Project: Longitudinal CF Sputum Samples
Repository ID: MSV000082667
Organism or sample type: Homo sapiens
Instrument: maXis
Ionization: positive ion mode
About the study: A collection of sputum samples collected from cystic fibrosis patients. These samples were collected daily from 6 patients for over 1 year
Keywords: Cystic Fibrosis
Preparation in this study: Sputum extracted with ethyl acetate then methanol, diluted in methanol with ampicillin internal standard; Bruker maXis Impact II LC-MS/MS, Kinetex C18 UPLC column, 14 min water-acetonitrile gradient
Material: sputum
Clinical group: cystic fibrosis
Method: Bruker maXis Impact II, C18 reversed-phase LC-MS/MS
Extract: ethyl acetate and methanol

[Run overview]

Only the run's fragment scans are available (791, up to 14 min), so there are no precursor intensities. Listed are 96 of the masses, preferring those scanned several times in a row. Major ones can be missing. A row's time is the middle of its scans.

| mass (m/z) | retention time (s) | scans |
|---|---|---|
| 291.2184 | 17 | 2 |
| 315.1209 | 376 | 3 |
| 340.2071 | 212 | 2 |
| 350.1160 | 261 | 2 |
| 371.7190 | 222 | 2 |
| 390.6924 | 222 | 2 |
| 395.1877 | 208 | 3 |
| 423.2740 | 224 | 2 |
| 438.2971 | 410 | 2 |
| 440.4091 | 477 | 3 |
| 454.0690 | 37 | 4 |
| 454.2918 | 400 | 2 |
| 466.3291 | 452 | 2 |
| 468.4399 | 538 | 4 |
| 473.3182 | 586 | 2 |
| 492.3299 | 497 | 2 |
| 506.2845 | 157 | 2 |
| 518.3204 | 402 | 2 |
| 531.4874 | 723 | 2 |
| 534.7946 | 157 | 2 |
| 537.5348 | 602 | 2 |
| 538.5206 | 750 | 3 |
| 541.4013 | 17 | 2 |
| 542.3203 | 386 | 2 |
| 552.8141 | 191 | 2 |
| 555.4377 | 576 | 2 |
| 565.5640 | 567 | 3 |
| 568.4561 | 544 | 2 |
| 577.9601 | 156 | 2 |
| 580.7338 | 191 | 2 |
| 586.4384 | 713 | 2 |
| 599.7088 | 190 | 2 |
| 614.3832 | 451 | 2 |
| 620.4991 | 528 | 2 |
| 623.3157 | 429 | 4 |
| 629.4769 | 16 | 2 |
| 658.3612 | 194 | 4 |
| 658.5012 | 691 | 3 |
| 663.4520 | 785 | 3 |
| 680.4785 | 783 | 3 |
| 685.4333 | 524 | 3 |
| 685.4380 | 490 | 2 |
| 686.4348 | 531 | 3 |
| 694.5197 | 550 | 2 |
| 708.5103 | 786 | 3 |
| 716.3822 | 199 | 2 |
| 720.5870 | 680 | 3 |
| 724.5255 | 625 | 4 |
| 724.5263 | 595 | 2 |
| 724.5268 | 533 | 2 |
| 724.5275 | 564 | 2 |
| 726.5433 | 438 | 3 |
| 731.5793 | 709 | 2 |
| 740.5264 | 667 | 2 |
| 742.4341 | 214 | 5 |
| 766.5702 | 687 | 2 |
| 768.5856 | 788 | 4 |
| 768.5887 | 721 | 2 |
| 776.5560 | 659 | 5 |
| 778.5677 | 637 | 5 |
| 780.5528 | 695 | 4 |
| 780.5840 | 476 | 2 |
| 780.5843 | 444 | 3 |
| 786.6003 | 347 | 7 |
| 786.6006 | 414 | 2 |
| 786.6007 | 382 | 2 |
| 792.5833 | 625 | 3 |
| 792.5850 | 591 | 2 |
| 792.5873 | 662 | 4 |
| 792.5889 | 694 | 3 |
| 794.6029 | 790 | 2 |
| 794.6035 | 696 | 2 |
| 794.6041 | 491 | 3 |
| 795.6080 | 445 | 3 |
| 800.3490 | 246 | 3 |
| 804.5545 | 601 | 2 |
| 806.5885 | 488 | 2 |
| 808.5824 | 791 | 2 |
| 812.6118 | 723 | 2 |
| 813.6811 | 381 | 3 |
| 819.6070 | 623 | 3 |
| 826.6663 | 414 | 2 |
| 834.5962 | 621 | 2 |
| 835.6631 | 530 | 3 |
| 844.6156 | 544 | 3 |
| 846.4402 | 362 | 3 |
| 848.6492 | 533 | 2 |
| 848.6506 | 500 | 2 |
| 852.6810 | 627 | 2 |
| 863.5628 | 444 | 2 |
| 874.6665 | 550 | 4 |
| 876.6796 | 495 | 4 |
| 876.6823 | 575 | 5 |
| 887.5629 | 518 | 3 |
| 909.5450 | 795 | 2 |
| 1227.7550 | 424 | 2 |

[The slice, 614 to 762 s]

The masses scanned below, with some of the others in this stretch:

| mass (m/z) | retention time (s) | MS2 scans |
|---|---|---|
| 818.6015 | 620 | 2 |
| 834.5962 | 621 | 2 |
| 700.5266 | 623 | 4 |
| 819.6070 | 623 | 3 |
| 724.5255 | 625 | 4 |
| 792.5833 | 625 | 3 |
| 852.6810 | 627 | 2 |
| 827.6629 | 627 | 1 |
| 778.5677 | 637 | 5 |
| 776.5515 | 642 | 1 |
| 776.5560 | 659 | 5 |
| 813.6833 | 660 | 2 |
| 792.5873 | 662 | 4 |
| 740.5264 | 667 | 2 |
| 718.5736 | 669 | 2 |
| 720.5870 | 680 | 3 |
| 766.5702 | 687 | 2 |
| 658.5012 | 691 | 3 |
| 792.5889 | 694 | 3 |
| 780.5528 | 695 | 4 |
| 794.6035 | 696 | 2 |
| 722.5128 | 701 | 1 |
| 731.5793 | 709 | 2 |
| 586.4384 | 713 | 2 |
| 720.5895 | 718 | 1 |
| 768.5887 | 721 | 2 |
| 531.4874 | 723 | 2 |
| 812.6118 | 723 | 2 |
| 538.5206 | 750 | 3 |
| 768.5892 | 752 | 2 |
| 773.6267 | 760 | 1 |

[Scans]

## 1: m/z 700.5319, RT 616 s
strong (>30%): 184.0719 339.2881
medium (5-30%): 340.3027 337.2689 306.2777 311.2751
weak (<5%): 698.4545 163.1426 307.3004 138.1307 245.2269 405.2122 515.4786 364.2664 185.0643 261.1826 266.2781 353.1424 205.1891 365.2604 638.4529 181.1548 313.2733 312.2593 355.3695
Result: Likely formula C39H74NO7P ([M+H]+, ion C39H75NO7P+). Likely class: Glycerophospholipids.
Peak assignments: 306.2777: C20H36NO+ | 311.2751: C23H35+ | 339.2881: C21H39O3+

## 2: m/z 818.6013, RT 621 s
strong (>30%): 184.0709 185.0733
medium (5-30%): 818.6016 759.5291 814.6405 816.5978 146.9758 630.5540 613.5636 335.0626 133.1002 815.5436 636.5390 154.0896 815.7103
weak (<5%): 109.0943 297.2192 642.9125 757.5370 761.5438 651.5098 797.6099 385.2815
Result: Tentative composition C48H85NO7P+. Likely class: Glycerophospholipids.
Peak assignments: 133.1002: C10H13+ | 759.5291: C45H76O7P+ loss of C3H9N | 761.5438: C45H78O7P+ loss of C3H7N

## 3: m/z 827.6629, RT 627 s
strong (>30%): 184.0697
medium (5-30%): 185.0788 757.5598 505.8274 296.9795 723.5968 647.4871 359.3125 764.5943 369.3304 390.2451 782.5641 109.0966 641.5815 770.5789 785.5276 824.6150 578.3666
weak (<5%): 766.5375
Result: Tentative composition C47H92N2O7P+.

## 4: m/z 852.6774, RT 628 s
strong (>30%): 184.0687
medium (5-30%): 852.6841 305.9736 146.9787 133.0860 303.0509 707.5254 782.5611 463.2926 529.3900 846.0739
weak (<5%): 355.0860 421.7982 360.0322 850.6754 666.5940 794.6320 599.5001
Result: Tentative composition C50H95NO7P+. This scan alone may not settle the call. Some main peaks are unassigned, so the spectrum may be mixed.

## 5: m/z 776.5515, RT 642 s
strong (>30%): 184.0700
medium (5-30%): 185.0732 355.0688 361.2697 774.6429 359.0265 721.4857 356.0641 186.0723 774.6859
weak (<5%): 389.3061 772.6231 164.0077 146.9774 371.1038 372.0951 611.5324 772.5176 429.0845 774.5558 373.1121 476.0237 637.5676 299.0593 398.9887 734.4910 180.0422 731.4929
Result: Tentative composition C45H79NO7P+. This scan alone may not settle the call.

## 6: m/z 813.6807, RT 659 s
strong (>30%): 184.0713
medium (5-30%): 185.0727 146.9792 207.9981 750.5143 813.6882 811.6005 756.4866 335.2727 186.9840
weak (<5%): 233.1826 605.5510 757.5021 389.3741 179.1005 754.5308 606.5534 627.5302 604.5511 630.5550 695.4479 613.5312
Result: Likely formula C47H93N2O6P ([M+H]+, ion C47H94N2O6P+). Likely class: Sphingolipids.
Peak assignments: 207.9981: C5H7NO6P+ | 813.6882: C47H94N2O6P+ precursor

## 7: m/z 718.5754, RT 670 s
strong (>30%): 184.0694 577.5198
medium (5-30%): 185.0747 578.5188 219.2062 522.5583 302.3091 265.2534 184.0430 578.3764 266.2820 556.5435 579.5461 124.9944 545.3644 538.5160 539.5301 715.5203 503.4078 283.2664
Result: Ion formula C40H81NO7P+; adduct and structure open.

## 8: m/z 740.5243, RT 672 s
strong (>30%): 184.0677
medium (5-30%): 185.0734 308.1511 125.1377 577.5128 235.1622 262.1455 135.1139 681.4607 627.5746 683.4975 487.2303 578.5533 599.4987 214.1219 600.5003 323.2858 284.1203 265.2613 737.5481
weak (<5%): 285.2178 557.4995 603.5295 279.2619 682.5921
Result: Tentative composition C41H75NO8P+. Some main peaks are unassigned, so the spectrum may be mixed.

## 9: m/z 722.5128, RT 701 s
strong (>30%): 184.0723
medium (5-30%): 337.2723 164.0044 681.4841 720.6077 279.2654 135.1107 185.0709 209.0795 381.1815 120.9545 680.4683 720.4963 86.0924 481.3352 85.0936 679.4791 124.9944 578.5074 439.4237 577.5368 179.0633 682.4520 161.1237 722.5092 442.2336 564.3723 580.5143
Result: Tentative composition C41H73NO7P+. Likely class: Glycerophospholipids.
Peak assignments: 209.0795: C11H13O4+ | 279.2654: C19H35O+ | 337.2723: C21H37O3+ | 442.2336: C22H37NO6P+ | 680.4683: C38H67NO7P+ loss of C3H6 | 681.4841: C39H70O7P+ loss of C2H3N | 722.5092: C41H73NO7P+ precursor

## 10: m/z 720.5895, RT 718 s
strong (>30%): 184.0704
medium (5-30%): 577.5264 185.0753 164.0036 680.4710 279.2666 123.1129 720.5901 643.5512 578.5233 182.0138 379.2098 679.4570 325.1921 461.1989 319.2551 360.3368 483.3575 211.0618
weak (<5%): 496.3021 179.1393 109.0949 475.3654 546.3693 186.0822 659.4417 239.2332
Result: Ion formula C40H83NO7P+; adduct and structure open.

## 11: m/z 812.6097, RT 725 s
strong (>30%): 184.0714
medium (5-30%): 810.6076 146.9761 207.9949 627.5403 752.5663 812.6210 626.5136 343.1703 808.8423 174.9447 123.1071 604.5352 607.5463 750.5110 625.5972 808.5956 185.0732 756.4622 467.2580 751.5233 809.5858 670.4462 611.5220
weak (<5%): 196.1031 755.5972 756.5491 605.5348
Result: Likely formula C46H86NO8P ([M+H]+, ion C46H87NO8P+). Likely class: Glycerophospholipids. This scan alone may not settle the call.
Peak assignments: 343.1703: C24H23O2+ | 607.5463: C35H76O5P+ | 626.5136: C33H73NO7P+ loss of C13H14O | 670.4462: C36H65NO8P+ loss of C10H22 | 755.5972: C44H84O7P+ loss of C2H3NO | 756.5491: C42H79NO8P+ loss of C4H8 | 812.6210: C46H87NO8P+ precursor

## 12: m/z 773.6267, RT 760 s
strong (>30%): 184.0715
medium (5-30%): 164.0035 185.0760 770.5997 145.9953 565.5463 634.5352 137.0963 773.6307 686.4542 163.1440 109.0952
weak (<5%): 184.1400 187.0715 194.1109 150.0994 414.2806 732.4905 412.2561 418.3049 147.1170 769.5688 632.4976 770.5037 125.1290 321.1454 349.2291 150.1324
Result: Tentatively the lipid PC O-36:2 (C44H86NO7P, [M+H]+). What was isolated is the M+1 isotope of that ion.

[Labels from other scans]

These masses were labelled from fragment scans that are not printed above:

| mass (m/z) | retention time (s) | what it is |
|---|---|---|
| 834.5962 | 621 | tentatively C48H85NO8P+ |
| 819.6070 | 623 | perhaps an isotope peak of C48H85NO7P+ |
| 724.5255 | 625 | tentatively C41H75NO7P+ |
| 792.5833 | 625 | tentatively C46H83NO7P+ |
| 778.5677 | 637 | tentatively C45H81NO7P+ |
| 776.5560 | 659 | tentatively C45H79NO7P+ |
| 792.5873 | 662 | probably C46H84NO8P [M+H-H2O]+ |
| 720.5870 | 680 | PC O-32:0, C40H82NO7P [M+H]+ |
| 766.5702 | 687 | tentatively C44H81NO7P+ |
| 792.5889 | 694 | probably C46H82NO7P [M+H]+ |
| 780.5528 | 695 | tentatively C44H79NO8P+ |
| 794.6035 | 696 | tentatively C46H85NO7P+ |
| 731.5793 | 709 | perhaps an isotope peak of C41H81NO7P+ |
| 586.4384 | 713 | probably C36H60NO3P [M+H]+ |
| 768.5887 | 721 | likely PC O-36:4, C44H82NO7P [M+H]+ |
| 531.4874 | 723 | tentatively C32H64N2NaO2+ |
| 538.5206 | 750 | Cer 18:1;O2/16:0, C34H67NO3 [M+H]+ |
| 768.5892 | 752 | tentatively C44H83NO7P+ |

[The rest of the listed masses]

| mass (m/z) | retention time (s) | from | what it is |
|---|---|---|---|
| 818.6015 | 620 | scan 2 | tentatively C48H85NO7P+ |
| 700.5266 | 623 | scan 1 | probably C39H74NO7P [M+H]+ |
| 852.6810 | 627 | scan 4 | tentatively C50H95NO7P+ (the spectrum may be mixed) |
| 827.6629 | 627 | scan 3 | tentatively C47H92N2O7P+ |
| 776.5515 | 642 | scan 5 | tentatively C45H79NO7P+ |
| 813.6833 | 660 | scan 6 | probably C47H93N2O6P [M+H]+ |
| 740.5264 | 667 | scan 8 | tentatively C41H75NO8P+ (the spectrum may be mixed) |
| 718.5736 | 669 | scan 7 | probably C40H81NO7P+ |
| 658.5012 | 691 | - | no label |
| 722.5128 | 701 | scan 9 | tentatively C41H73NO7P+ |
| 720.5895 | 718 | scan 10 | probably C40H83NO7P+ |
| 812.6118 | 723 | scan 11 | probably C46H86NO8P [M+H]+ |
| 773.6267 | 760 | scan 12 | perhaps an isotope peak of C44H87NO7P+ |